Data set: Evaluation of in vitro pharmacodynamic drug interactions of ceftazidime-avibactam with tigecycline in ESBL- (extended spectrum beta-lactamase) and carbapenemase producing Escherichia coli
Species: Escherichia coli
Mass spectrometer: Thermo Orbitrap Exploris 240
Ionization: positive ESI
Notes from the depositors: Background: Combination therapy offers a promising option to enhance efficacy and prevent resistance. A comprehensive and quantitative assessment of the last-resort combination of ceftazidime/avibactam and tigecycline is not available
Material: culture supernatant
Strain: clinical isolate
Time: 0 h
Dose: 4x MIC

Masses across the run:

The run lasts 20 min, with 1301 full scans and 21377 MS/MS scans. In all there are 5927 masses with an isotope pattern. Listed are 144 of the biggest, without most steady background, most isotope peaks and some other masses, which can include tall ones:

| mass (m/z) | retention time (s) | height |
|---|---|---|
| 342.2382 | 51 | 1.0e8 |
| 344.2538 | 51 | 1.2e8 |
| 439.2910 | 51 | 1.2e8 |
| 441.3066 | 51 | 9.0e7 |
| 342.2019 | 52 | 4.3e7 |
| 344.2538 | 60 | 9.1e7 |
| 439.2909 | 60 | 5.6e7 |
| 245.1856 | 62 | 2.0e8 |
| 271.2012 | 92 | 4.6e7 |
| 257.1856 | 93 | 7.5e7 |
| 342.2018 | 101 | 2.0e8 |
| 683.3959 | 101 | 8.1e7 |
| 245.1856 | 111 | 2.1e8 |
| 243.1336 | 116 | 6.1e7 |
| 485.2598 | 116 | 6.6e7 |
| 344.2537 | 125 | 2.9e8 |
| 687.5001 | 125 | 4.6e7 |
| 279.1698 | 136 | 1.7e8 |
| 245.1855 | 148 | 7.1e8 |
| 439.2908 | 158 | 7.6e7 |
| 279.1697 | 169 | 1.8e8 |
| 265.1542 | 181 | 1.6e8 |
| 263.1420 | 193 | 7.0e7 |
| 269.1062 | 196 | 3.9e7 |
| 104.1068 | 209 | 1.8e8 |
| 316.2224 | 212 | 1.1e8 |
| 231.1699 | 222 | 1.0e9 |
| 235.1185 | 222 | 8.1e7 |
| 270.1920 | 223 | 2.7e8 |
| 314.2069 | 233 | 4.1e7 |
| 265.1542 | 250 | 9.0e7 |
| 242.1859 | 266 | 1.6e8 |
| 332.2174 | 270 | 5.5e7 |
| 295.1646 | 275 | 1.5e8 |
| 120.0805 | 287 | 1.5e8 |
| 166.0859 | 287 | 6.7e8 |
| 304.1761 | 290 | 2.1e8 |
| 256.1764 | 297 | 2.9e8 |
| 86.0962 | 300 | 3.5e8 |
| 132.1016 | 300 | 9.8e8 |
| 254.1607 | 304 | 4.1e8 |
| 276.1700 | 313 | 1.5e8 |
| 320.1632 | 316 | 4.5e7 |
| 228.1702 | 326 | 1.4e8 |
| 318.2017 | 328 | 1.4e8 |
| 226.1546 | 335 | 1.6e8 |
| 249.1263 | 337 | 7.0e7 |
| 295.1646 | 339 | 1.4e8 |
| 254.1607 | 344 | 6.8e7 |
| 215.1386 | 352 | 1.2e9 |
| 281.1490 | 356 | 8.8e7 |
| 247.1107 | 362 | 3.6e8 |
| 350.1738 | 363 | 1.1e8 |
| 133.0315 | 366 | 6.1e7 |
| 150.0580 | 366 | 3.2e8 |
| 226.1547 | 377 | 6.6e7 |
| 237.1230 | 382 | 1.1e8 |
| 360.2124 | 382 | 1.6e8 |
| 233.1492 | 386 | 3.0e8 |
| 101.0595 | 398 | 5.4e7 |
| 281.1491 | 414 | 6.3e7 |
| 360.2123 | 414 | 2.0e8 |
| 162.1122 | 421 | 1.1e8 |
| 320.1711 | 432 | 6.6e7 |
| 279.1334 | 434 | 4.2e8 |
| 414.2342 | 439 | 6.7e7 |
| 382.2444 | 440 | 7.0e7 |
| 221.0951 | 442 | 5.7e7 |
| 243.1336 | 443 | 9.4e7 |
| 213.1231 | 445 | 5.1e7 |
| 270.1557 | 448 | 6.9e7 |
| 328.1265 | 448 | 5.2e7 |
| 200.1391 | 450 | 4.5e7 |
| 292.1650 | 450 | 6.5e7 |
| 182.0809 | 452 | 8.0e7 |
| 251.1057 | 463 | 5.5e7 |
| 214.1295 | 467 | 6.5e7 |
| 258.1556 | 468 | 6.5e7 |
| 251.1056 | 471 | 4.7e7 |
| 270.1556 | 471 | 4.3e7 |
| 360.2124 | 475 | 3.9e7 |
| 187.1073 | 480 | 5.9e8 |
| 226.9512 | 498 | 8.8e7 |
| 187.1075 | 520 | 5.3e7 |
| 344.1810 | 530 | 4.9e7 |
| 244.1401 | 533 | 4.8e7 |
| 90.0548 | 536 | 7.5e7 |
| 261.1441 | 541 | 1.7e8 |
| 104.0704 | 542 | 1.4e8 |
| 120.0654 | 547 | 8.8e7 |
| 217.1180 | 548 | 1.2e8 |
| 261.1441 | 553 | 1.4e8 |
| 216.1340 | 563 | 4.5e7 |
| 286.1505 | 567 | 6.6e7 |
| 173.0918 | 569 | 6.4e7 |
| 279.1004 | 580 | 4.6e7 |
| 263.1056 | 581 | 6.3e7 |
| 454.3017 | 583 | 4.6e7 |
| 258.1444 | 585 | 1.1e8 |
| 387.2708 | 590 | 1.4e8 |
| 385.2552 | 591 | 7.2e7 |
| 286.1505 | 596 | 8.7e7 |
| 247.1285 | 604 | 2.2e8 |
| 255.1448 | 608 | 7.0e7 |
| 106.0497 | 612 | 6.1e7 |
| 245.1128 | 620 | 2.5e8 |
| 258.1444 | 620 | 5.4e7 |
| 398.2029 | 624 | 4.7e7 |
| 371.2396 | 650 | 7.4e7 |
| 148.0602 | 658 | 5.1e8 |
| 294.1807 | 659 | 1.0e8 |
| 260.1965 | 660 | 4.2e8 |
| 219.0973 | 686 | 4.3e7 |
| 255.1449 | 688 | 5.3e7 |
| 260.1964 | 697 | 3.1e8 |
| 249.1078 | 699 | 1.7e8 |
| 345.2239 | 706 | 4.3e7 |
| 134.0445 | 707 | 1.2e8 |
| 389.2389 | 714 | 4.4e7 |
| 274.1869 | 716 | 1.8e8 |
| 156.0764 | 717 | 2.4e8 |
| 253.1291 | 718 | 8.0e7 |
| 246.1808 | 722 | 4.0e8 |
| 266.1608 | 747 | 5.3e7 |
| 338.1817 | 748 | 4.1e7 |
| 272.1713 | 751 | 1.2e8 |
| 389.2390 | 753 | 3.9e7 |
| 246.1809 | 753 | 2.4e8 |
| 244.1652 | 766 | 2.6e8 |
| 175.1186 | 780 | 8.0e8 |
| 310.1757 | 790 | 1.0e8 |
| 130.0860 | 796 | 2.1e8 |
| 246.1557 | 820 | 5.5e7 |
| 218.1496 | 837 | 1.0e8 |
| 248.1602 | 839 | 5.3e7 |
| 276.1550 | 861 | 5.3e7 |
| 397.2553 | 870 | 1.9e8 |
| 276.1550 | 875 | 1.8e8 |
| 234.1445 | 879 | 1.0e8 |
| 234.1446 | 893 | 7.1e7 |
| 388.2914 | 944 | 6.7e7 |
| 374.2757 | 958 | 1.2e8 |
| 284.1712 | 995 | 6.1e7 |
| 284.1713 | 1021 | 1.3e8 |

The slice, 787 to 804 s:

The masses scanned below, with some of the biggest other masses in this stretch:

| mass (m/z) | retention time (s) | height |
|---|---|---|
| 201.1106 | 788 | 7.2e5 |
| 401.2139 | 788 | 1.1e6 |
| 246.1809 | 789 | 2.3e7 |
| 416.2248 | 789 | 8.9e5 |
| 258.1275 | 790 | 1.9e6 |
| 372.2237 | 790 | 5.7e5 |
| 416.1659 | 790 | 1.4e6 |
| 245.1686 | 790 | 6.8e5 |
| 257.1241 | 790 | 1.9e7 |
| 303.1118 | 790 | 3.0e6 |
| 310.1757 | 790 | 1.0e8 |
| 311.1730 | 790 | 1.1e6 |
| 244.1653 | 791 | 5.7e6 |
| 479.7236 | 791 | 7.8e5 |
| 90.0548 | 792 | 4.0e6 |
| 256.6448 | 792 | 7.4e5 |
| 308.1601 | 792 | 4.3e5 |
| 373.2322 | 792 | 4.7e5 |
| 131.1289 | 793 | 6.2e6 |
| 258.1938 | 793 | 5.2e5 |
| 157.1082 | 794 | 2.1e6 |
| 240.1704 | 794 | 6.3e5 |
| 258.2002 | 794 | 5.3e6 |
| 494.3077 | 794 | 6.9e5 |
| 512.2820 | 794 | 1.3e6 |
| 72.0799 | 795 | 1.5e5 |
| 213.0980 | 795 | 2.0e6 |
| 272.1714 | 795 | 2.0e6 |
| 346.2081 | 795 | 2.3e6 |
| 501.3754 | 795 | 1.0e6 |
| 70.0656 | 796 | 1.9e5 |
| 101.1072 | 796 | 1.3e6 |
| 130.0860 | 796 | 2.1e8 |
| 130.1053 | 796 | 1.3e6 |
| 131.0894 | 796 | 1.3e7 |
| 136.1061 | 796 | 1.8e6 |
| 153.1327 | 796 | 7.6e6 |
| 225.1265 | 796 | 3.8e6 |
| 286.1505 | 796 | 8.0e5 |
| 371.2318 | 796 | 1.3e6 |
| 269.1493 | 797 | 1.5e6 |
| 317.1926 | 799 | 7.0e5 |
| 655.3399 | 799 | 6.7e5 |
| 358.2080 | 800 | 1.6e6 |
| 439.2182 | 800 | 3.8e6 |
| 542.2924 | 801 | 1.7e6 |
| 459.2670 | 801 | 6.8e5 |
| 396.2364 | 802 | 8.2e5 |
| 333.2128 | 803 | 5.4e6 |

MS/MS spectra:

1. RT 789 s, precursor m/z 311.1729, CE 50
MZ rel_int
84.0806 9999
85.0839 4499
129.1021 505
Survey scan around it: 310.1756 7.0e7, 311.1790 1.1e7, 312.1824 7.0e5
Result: Low-mass fragments fit 129.1021 C6H13N2O+, 84.0806 C5H10N+. The spectrum may be mixed.

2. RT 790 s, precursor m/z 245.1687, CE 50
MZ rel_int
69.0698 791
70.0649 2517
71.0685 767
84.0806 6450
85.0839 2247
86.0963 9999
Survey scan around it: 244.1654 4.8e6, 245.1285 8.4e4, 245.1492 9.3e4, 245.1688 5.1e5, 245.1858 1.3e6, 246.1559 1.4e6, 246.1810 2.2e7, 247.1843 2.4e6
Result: Likely formula C11H21N3O3 ([M+H]+, ion C11H22N3O3+). (p = 0.84) Likely class: Carboxylic acids and derivatives. What was isolated is the M+1 isotope of that ion. The spectrum may be mixed.

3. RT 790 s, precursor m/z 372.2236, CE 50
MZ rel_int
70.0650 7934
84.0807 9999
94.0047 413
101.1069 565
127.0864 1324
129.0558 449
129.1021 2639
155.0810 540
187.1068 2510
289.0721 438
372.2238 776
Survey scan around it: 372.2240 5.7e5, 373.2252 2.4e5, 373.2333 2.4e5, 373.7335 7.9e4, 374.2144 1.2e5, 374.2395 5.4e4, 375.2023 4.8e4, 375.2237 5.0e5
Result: Low-mass fragments fit 155.0810 C7H11N2O2+, 129.1021 C6H13N2O+, 127.0864 C6H11N2O+, 101.1069 C5H13N2+, 84.0807 C5H10N+, 70.0650 C4H8N+. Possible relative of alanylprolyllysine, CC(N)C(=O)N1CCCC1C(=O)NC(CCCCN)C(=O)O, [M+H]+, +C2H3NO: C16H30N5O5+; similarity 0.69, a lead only.

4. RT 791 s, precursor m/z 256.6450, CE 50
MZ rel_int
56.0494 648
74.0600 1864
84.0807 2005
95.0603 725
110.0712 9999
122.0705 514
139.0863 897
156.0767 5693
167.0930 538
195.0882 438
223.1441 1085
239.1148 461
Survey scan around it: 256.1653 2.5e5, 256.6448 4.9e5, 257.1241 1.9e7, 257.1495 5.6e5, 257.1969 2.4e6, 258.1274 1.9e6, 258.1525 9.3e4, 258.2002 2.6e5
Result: Low-mass fragments fit 56.0494 C3H6N+. The spectrum may be mixed.

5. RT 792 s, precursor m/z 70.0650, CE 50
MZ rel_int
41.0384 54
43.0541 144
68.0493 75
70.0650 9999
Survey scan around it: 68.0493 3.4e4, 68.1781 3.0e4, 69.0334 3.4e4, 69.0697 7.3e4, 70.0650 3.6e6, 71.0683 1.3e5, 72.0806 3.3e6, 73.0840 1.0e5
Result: Ion formula C4H8N+; adduct and structure open. May be an in-source fragment. (p = 0.99).
Peak formulas, by exact mass:
  70.0650 C4H8N+ (precursor)
  43.0541 C3H7+ (HCN lost)
  41.0384 C3H5+ (CH3N lost)

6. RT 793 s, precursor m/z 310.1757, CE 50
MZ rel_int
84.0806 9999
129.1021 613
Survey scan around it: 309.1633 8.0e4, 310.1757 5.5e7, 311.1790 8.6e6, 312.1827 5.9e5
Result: [M+H]+ of C15H23N3O4; a weak lead is H-Lys-Tyr-OH, NCCCCC(N)C(=O)NC(Cc1ccc(O)cc1)C(=O)O or something close to it. (p = 0.53). Likely class: Carboxylic acids and derivatives.
Chance of each structure for C15H23N3O4 [M+H]+:
  H-Lys-Tyr-OH, NCCCCC(N)C(=O)NC(Cc1ccc(O)cc1)C(=O)O 0.47
  tyrosyllysine, NCCCCC(NC(=O)C(N)Cc1ccc(O)cc1)C(=O)O 0.07
  none of these 0.46
Peak formulas, by exact mass:
  129.1021 C6H13N2O+
  84.0806 C5H10N+

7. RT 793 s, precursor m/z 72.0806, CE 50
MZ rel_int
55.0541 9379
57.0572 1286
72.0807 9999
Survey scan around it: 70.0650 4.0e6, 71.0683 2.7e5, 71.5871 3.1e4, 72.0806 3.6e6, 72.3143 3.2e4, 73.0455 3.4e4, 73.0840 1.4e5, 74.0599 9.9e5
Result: Ion formula C4H10N+; adduct and structure open. May be an in-source fragment. (p = 1.00).
Peak formulas, by exact mass:
  72.0807 C4H10N+ (precursor)
  55.0541 C4H7+ (NH3 lost)

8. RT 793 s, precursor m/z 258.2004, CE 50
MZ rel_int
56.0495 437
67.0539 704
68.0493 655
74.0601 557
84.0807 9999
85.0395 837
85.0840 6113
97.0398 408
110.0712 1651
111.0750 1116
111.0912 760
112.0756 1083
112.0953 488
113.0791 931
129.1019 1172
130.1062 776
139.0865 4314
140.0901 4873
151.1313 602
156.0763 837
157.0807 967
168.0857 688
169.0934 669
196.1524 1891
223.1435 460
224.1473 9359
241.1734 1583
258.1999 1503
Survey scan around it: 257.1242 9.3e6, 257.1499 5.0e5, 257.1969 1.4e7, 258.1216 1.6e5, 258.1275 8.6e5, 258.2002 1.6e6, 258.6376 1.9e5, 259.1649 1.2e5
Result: Best ion formula, uncertain: C12H25N4O2+. What was isolated is the M+1 isotope of that ion.

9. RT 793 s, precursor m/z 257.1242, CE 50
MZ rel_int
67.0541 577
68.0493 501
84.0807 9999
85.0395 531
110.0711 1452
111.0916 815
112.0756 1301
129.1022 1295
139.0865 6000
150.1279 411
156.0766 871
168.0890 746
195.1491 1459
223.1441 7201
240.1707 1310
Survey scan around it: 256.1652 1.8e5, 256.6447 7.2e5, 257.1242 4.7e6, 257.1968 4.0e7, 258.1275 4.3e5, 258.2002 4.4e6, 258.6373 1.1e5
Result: Likely formula C10H16N4O4 ([M+H]+, ion C10H17N4O4+). (p = 0.93) Likely class: Carboxylic acids and derivatives. This scan alone may not settle the call. The spectrum may be mixed.
Chance of each structure for C10H16N4O4 [M+H]+:
  Thr-His, CC(O)C(N)C(=O)NC(Cc1cnc[nH]1)C(=O)O 0.21
  none of these 0.79
Peak formulas, by exact mass:
  156.0766 C6H10N3O2+
  139.0865 C7H11N2O+
  129.1022 C6H13N2O+
  112.0756 C6H10NO+
  111.0916 C6H11N2+
  110.0711 C5H8N3+
  85.0395 C3H5N2O+
  84.0807 C5H10N+
  68.0493 C4H6N+
  67.0541 C5H7+

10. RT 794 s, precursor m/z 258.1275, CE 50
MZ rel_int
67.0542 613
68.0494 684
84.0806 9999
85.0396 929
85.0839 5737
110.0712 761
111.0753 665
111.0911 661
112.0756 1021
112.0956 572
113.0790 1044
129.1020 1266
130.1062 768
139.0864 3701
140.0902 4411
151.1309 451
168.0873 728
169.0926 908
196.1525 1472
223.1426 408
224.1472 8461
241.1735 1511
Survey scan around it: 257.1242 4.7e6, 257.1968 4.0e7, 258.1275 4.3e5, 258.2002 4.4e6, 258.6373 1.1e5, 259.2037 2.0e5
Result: Ion formula C10H17N4O4+; adduct and structure open. What was isolated is the M+1 isotope of that ion. The spectrum may be mixed.

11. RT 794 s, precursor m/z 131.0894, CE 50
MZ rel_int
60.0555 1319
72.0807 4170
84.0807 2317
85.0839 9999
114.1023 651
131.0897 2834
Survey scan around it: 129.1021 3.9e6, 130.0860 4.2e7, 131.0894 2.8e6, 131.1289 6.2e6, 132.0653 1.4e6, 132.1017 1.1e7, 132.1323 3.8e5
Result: Ion formula C6H12NO2+; adduct and structure open. What was isolated is the M+1 isotope of that ion. The spectrum may be mixed.

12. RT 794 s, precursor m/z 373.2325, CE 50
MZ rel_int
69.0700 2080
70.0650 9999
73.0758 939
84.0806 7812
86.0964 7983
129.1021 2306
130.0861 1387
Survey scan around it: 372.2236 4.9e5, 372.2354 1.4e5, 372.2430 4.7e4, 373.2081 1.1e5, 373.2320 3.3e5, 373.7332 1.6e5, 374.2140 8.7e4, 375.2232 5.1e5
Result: Tentative formulas, best first: C18H33N2O6+ 0.82. The first would be C18H32N2O6 as [M+H]+. Assuming C18H33N2O6+: fragment formulas: 130.0861 C6H12NO2+, 129.1021 C6H13N2O+, 86.0964 C5H12N+, 84.0806 C5H10N+, 73.0758 C3H9N2+, 70.0650 C4H8N+, 69.0700 C5H9+.

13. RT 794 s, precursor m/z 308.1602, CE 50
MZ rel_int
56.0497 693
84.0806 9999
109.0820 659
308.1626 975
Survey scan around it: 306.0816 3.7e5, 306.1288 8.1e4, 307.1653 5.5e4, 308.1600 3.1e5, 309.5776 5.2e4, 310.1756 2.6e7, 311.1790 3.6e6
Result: Best ion formula, uncertain: C15H22N3O4+. (p = 0.52).
Chance of each structure for C15H21N3O4 [M+H]+:
  6-amino-2-[(2-benzamidoacetyl)amino]hexanoic acid, NCCCCC(NC(=O)CNC(=O)c1ccccc1)C(=O)O 0.10
  none of these 0.90
Peak formulas, by exact mass:
  308.1626 C15H22N3O4+ (precursor)
  84.0806 C5H10N+
  56.0497 C3H6N+

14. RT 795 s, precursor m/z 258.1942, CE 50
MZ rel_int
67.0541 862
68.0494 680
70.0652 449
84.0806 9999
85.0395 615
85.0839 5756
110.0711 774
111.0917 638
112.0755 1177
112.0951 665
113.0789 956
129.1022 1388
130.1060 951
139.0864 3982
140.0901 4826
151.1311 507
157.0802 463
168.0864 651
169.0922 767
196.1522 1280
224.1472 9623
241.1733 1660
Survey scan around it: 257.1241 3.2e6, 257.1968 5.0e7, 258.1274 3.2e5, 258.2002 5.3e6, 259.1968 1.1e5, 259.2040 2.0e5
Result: Low-mass fragments fit 139.0864 C7H11N2O+, 129.1022 C6H13N2O+, 111.0917 C6H11N2+, 110.0711 C5H8N3+, 85.0395 C3H5N2O+, 84.0806 C5H10N+, 68.0494 C4H6N+, 67.0541 C5H7+. The spectrum may be mixed.

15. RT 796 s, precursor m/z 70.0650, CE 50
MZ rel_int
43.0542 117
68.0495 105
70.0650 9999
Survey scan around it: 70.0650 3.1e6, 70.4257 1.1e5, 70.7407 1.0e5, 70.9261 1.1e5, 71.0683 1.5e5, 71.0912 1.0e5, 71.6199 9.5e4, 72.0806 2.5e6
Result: Ion formula C4H8N+; adduct and structure open. May be an in-source fragment. (p = 0.99).
Peak formulas, by exact mass:
  70.0650 C4H8N+ (precursor)
  43.0542 C3H7+ (HCN lost)

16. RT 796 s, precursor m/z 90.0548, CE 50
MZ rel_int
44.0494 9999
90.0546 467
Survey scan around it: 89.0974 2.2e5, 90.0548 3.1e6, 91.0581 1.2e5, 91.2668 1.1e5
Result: Tentatively Alanine, CC(N)C(=O)O (C3H7NO2, [M+H]+). (p = 0.51). Likely class: Carboxylic acids and derivatives.
Chance of each structure for C3H7NO2 [M+H]+:
  Alanine, CC(N)C(=O)O 0.51
  Sarcosine, CNCC(=O)O 0.13
  none of these 0.36
Peak formulas, by exact mass:
  90.0546 C3H8NO2+ (precursor)
  44.0494 C2H6N+ (CH2O2 lost)

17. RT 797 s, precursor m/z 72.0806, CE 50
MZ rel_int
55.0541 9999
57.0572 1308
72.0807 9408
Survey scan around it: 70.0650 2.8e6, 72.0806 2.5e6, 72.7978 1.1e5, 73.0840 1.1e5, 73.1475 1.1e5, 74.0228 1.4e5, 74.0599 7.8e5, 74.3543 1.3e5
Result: Ion formula C4H10N+; adduct and structure open. May be an in-source fragment. (p = 1.00).
Peak formulas, by exact mass:
  72.0807 C4H10N+ (precursor)
  55.0541 C4H7+ (NH3 lost)

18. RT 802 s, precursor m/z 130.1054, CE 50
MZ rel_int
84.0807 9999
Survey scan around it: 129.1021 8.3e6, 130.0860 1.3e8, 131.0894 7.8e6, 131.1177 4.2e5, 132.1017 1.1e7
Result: Likely formula C6H12N2O ([M+H]+, ion C6H13N2O+). (p = 0.80) Likely class: Carboxylic acids and derivatives. What was isolated is the M+1 isotope of that ion. The spectrum may be mixed.

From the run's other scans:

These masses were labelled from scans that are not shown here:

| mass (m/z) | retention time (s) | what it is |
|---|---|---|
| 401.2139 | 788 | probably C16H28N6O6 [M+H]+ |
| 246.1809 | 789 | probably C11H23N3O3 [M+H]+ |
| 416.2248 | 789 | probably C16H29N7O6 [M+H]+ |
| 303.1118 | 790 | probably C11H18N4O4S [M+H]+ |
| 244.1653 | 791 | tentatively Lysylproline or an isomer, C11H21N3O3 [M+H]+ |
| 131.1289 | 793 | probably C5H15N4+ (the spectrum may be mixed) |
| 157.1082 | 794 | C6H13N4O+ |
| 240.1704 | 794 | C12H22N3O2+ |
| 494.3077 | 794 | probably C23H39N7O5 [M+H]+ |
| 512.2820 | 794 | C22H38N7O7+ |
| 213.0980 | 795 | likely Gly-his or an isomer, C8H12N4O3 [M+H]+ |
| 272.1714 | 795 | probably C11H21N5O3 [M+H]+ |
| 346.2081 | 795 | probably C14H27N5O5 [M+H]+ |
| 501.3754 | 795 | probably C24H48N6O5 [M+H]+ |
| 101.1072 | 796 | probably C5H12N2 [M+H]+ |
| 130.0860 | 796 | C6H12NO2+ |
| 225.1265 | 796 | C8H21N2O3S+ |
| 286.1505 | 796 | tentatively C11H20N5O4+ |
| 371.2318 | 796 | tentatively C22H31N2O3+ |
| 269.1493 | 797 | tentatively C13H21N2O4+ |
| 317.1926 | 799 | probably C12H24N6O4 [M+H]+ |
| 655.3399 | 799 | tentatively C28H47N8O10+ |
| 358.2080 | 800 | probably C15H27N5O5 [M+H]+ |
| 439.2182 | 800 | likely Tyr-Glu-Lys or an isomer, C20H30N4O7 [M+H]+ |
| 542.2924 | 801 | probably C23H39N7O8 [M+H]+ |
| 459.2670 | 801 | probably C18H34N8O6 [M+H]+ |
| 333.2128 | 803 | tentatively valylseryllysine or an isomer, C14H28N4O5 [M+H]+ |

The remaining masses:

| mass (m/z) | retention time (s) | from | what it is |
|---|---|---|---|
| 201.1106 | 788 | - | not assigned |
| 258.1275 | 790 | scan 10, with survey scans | probably an isotope peak of 257.1241 |
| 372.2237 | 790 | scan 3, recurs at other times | not assigned (perhaps background, or a peak's tail) |
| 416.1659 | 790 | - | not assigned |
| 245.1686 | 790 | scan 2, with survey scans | probably an isotope peak of 244.1653 |
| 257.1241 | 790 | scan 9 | probably C10H16N4O4 [M+H]+ (the spectrum may be mixed) |
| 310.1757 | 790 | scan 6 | tentatively H-Lys-Tyr-OH or an isomer, C15H23N3O4 [M+H]+ |
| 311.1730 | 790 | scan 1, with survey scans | probably an isotope peak of 310.1757 |
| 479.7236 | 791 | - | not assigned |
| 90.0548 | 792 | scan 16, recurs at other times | tentatively Alanine, C3H7NO2 [M+H]+ (perhaps background, or a peak's tail) |
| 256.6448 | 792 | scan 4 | not assigned |
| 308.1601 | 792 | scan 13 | tentatively C15H22N3O4+ |
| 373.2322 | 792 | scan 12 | not assigned |
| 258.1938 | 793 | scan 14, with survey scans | probably an isotope peak of 257.1968 |
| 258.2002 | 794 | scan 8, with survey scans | probably an isotope peak of 257.1968 |
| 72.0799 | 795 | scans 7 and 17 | C4H10N+ |
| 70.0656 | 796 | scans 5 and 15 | C4H8N+ |
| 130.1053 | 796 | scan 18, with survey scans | probably an isotope peak of 129.1021 |
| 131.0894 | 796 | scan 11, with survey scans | probably an isotope peak of 130.0860 |
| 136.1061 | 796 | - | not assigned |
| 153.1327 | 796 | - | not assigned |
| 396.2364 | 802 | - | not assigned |